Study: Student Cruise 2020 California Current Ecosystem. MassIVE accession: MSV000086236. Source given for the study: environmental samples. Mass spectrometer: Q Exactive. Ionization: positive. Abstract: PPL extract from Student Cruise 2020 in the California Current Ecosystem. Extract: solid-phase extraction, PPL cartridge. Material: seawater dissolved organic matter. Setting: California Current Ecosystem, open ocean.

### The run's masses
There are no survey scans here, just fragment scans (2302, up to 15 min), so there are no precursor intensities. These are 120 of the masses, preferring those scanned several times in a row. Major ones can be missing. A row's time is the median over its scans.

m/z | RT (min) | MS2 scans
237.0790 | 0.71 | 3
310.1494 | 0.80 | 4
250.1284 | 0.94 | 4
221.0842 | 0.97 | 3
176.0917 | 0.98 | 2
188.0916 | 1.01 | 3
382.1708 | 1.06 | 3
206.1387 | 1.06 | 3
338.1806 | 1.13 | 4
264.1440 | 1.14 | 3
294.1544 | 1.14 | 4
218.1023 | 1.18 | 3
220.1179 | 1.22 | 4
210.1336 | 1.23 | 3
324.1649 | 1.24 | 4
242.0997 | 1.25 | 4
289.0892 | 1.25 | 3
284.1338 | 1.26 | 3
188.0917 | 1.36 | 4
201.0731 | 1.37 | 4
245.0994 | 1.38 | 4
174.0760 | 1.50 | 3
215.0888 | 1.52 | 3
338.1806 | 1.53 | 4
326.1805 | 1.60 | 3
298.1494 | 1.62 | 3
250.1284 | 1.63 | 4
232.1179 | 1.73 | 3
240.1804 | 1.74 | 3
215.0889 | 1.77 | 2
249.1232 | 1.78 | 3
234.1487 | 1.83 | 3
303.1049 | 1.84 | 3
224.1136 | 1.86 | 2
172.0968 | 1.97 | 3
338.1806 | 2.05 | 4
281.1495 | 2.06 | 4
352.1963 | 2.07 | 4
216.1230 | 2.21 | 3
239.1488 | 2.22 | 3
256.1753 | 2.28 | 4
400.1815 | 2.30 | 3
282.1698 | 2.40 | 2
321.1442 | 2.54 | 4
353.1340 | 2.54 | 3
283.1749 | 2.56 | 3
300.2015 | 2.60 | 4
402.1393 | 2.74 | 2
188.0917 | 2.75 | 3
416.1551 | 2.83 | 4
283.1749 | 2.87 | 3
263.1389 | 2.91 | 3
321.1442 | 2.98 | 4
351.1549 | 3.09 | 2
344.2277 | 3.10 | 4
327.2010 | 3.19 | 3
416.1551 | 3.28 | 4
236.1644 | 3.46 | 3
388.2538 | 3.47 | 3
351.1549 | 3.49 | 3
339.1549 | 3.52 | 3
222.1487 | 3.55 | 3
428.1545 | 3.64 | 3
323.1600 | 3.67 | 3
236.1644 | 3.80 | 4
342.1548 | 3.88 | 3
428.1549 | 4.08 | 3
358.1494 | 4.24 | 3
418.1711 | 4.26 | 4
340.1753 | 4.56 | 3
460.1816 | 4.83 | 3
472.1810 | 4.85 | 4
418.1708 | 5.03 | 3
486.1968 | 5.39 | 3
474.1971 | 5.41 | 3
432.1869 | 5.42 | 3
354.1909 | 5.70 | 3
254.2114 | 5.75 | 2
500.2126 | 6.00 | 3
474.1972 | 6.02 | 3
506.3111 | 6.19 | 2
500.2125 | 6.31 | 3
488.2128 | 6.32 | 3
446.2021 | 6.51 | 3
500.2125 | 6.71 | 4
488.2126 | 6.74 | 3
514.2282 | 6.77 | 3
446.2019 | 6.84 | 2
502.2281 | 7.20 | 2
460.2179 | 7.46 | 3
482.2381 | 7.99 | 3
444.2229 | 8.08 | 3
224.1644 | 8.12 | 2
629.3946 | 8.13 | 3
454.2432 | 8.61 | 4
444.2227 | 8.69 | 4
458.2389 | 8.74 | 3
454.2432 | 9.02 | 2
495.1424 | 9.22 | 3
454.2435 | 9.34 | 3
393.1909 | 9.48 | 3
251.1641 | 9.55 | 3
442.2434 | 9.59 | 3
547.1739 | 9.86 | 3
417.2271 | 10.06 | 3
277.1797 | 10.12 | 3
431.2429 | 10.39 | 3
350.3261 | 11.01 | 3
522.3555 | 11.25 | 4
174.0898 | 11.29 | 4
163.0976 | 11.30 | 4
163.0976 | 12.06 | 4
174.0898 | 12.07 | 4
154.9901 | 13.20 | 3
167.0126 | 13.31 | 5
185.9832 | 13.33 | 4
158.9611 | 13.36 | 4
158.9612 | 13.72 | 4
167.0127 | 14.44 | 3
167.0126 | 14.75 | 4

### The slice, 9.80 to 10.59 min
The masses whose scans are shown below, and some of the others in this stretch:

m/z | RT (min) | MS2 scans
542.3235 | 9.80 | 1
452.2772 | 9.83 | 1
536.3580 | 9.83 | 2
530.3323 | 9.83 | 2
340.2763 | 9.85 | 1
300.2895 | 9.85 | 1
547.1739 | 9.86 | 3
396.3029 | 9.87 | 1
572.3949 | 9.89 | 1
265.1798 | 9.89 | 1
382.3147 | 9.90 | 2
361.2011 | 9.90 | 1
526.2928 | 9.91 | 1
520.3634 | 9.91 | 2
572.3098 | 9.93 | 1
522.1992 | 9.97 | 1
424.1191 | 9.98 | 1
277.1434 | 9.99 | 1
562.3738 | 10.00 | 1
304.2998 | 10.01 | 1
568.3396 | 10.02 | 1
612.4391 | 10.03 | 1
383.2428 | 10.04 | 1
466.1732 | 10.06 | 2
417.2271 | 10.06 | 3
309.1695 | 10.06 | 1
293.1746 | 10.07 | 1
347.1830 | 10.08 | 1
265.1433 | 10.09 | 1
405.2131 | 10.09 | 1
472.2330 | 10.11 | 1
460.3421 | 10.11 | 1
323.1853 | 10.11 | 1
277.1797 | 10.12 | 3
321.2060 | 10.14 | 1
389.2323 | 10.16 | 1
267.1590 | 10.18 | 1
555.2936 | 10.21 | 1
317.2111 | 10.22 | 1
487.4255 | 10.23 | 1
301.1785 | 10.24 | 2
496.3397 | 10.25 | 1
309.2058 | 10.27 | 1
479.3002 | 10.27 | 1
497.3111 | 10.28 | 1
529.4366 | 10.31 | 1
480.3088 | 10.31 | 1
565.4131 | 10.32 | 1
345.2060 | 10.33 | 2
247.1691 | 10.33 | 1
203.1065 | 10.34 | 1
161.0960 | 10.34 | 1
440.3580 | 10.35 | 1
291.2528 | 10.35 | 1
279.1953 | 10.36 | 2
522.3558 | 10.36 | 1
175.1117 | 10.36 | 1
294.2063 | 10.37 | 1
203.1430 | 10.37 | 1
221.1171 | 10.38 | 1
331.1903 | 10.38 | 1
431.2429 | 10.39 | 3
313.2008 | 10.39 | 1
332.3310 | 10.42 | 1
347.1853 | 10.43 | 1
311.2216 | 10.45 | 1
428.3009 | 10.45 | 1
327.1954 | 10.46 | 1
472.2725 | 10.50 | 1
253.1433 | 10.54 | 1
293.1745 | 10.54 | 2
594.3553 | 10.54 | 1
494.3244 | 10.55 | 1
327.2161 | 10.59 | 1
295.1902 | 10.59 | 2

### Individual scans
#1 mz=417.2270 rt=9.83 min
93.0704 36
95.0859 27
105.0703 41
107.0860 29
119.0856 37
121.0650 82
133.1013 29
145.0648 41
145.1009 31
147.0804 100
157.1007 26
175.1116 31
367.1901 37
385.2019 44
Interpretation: Ion formula C24H33O6+; adduct and structure open. Confidence 1.00.

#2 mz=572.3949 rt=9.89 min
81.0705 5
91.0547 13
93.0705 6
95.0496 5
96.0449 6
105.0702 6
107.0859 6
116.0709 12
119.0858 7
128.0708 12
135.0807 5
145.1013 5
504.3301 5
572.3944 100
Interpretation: Fragment formulas: 128.0708 C6H10NO2+, 119.0858 C9H11+, 116.0709 C5H10NO2+, 107.0859 C8H11+, 105.0702 C8H9+, 91.0547 C7H7+. Ion formula C34H54NO6+; adduct and structure open. Confidence 0.91.

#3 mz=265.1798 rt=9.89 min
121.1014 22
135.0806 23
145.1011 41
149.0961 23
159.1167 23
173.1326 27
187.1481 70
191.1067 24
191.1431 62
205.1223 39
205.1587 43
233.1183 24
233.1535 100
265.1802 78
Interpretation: C16H25O3+; most likely C16H24O3 as [M+H]+. No structure assigned. Confidence 0.88.

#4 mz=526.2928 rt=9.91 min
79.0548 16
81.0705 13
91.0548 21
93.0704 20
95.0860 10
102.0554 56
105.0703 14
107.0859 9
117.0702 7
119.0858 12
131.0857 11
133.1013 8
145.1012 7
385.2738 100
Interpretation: Assigned ions: 102.0554 C4H8NO2+, 93.0704 C7H9+, 91.0548 C7H7+, 79.0548 C6H7+. Level 3: LPE 22:6 | C27H44NO7P | [M+H]+.

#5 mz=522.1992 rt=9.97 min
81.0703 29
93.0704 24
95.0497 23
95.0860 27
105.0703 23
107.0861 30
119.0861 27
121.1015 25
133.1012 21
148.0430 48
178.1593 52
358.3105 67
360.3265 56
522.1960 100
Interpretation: By mass alone: 121.1015 C9H13+, 119.0861 C9H11+, 107.0861 C8H11+, 95.0860 C7H11+, 81.0703 C6H9+.

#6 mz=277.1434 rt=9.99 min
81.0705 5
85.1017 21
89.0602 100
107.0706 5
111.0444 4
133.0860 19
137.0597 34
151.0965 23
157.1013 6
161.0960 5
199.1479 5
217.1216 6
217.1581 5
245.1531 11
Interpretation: Assigned product ions: 151.0965 C6H15O4+, 137.0597 C8H9O2+, 85.1017 C6H13+. C16H21O4+; most likely C16H20O4 as [M+H]+. No structure assigned. Confidence 0.85.

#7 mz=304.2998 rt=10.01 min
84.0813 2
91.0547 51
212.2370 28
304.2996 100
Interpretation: [M]+ of C21H38N: Benzododecinium, CCCCCCCCCCCC[N+](C)(C)Cc1ccccc1, or an isomer much like it. Confidence 0.97.

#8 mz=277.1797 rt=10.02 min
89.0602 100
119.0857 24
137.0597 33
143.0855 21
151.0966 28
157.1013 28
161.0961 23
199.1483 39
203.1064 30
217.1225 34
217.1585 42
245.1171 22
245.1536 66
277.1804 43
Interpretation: Assigned product ions: 245.1536 C16H21O2+, 217.1585 C15H21O+. Ion formula C17H25O3+; adduct and structure open. Confidence 1.00.

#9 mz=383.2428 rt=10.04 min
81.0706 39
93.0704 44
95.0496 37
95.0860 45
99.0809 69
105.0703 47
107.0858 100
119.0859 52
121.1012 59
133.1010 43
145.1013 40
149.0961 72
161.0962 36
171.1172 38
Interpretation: Ion formula C21H35O6+; adduct and structure open. Confidence 0.99.

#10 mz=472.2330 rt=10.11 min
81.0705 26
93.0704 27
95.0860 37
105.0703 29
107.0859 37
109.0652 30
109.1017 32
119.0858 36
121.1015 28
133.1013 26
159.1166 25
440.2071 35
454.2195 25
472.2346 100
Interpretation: Assigned product ions: 440.2071 C25H30NO6+, 119.0858 C9H11+, 109.1017 C8H13+, 109.0652 C7H9O+, 107.0859 C8H11+, 95.0860 C7H11+. Ion formula probably C26H34NO7+. Confidence 0.52.

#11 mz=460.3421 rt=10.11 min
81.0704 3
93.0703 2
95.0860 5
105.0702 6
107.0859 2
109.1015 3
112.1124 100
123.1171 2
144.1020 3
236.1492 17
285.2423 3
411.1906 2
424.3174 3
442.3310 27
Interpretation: Ion formula C28H46NO4+; adduct and structure open. Confidence 0.99.

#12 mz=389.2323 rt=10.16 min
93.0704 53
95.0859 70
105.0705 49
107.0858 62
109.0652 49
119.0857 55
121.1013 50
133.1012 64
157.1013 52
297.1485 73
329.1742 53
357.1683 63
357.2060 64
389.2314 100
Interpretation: Fragments: 357.2060 C22H29O4+, 133.1012 C10H13+, 107.0858 C8H11+, 95.0859 C7H11+. Ion formula C23H33O5+; adduct and structure open. Confidence 1.00.

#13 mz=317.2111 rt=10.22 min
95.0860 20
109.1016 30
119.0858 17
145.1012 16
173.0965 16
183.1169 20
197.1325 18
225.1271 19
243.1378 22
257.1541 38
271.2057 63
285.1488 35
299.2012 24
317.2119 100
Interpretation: Ion formula C20H29O3+; adduct and structure open. Confidence 1.00.

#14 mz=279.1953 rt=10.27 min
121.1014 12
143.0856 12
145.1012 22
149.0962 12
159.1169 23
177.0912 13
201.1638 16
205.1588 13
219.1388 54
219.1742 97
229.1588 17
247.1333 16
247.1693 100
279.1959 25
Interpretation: Ion formula C17H27O3+; adduct and structure open. Confidence 1.00.

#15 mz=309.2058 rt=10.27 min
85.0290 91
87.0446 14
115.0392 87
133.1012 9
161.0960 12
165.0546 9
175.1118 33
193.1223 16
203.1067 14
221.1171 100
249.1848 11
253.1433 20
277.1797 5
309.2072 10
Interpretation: Fragments: 253.1433 C14H21O4+, 221.1171 C13H17O3+, 193.1223 C12H17O2+, 175.1118 C12H15O+, 115.0392 C5H7O3+, 85.0290 C4H5O2+. C18H29O4+; most likely C18H28O4 as [M+H]+. No structure assigned. Confidence 0.84.

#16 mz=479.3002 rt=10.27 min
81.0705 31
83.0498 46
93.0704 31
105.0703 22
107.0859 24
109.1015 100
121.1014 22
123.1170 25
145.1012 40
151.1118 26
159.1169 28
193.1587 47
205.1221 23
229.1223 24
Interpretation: Assigned product ions: 193.1587 C13H21O+, 109.1015 C8H13+. Ion formula C27H43O7+; adduct and structure open. Confidence 1.00.

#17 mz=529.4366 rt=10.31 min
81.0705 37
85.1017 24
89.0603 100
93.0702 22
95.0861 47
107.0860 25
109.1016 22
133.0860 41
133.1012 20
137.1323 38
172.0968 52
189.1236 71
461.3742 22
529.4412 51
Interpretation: By mass alone: 133.0860 C6H13O3+, 107.0860 C8H11+, 95.0861 C7H11+, 89.0603 C4H9O2+, 81.0705 C6H9+. Commonly read as 133.0860 (polyethylene glycol unit), 89.0603 (polyethylene glycol unit), though other structures fit.

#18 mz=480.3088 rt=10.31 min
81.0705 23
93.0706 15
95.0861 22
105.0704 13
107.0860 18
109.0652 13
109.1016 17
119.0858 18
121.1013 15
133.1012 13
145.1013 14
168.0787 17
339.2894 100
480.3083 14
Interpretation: lysophosphatidylethanolamine; LPE 18:1; C23H46NO7P; [M+H]+.

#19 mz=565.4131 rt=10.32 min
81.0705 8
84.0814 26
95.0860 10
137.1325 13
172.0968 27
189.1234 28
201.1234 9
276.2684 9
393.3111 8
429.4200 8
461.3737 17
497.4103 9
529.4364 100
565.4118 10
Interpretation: By mass alone: 137.1325 C10H17+, 95.0860 C7H11+, 84.0814 C5H10N+, 81.0705 C6H9+. Commonly read as 84.0814 (lysine or pipecolate immonium), though other structures fit.

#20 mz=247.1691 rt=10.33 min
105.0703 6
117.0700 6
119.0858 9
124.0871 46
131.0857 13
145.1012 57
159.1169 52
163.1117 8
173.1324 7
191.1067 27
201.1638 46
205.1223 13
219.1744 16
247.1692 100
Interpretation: Fragments: 219.1744 C15H23O+, 201.1638 C15H21+, 191.1067 C12H15O2+, 159.1169 C12H15+, 145.1012 C11H13+, 131.0857 C10H11+. Ion formula C16H23O2+; adduct and structure open. Confidence 1.00.

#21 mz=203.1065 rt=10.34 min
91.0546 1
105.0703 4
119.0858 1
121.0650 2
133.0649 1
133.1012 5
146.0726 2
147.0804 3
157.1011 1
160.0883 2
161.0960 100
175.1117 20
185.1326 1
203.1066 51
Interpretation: Assigned ions: 175.1117 C12H15O+, 161.0960 C11H13O+. Ion formula C13H15O2+; adduct and structure open. Confidence 1.00.

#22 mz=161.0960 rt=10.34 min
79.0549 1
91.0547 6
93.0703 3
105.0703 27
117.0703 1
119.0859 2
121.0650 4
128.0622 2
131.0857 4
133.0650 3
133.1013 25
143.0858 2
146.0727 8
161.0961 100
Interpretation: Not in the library, but it fragments like 4-Phenyl-3-buten-2-one (CC(=O)C=Cc1ccccc1) offset by +14.0157 = +CH2. So [M+H]+ of C11H12O. Most simply one more CH2 (methylated form or homolog), position undetermined.

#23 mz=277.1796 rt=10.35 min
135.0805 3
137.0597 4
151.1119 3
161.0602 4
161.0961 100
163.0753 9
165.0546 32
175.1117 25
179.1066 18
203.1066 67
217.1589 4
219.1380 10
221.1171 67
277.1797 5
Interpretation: Ion formula C17H25O3+; adduct and structure open. Confidence 1.00.

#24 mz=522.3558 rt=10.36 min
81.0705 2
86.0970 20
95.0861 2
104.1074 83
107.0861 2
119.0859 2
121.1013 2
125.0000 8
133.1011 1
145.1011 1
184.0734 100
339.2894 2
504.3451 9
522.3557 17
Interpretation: Level 3: LPC 18:1 | C26H52NO7P | [M+H]+.

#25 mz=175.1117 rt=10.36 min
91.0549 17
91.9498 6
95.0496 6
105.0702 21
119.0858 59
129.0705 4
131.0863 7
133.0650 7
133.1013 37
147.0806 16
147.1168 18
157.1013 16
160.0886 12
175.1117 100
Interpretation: Ion formula C12H15O+; adduct and structure open. Confidence 1.00.

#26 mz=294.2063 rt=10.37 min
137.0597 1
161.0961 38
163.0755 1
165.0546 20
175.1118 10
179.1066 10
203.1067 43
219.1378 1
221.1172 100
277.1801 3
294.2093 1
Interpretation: Assigned product ions: 221.1172 C13H17O3+, 179.1066 C11H15O2+, 175.1118 C12H15O+, 165.0546 C9H9O3+, 161.0961 C11H13O+. Ion formula C17H28NO3+; adduct and structure open. Confidence 1.00.

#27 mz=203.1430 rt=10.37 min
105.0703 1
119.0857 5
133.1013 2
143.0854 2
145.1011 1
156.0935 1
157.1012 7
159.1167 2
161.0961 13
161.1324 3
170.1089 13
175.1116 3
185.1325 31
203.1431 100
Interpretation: Fragment formulas: 185.1325 C14H17+, 161.0961 C11H13O+. C14H19O+; most likely C14H18O as [M+H]+. No structure assigned. Confidence 0.72.

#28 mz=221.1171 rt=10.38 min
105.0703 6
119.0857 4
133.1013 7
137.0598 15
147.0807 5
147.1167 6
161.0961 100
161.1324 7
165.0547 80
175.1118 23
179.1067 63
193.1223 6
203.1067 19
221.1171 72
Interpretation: Ion formula C13H17O3+; adduct and structure open. Confidence 1.00.

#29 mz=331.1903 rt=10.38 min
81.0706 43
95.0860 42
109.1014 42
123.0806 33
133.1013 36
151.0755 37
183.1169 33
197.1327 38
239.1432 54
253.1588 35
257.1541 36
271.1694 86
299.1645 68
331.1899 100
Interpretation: Ion formula C20H27O4+; adduct and structure open. Confidence 1.00.

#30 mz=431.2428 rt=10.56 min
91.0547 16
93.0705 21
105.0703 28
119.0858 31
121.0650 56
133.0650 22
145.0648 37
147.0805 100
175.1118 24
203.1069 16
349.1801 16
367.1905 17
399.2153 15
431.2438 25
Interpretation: Ion formula C25H35O6+; adduct and structure open. Confidence 1.00.

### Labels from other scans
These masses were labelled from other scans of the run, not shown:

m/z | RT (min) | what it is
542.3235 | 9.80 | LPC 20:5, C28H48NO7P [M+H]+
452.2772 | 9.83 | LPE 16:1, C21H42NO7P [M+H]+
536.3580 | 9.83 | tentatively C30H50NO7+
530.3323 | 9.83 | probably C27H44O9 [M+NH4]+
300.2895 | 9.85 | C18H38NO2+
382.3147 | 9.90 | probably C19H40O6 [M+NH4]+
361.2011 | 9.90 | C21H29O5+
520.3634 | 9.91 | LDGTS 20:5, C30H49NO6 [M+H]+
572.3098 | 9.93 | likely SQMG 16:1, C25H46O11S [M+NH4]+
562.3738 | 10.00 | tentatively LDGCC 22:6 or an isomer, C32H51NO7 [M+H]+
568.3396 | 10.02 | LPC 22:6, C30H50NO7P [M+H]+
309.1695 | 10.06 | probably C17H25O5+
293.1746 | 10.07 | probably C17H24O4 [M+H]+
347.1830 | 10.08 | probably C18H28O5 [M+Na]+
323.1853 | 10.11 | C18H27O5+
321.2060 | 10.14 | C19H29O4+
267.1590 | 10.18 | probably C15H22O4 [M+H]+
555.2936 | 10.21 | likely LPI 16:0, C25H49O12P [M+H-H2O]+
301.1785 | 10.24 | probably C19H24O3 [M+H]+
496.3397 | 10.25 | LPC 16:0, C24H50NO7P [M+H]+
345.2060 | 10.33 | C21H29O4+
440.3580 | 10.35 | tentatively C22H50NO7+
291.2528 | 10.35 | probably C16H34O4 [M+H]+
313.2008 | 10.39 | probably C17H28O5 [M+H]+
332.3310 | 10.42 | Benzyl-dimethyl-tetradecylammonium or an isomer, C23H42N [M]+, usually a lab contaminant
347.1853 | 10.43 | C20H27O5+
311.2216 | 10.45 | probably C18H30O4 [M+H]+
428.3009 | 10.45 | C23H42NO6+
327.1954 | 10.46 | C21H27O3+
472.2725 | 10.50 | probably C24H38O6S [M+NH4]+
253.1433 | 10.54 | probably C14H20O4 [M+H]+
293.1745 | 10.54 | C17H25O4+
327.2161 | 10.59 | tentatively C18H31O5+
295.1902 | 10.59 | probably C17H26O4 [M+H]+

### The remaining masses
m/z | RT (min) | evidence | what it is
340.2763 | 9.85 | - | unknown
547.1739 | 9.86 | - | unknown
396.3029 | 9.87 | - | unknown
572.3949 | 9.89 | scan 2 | C34H54NO6+
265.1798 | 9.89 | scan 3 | probably C16H24O3 [M+H]+
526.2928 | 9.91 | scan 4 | LPE 22:6, C27H44NO7P [M+H]+
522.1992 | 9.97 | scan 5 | unknown
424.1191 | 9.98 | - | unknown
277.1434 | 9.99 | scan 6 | probably C16H20O4 [M+H]+
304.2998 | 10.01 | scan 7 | Benzododecinium or an isomer, C21H38N [M]+, usually a lab contaminant
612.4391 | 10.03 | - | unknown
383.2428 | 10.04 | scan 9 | C21H35O6+
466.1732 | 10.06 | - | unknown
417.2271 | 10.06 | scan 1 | C24H33O6+
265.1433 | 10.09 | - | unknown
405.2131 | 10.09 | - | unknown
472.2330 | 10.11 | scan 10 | tentatively C26H34NO7+
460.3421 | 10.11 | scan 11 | C28H46NO4+
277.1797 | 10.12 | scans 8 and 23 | C17H25O3+
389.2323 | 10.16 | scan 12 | C23H33O5+
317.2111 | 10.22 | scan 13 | C20H29O3+
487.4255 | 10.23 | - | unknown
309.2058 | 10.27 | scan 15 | probably C18H28O4 [M+H]+
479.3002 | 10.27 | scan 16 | C27H43O7+
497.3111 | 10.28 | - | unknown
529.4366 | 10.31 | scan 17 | unknown
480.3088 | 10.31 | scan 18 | LPE 18:1, C23H46NO7P [M+H]+
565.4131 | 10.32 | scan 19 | unknown
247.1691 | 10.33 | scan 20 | C16H23O2+
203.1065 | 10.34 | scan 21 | C13H15O2+
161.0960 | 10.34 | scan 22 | probably C11H12O [M+H]+
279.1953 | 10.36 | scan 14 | C17H27O3+
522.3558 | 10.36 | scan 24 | LPC 18:1, C26H52NO7P [M+H]+
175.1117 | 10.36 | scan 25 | C12H15O+
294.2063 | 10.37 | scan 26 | C17H28NO3+
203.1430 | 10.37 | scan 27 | probably C14H18O [M+H]+
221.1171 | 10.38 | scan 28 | C13H17O3+
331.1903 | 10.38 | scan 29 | C20H27O4+
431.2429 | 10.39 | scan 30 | C25H35O6+
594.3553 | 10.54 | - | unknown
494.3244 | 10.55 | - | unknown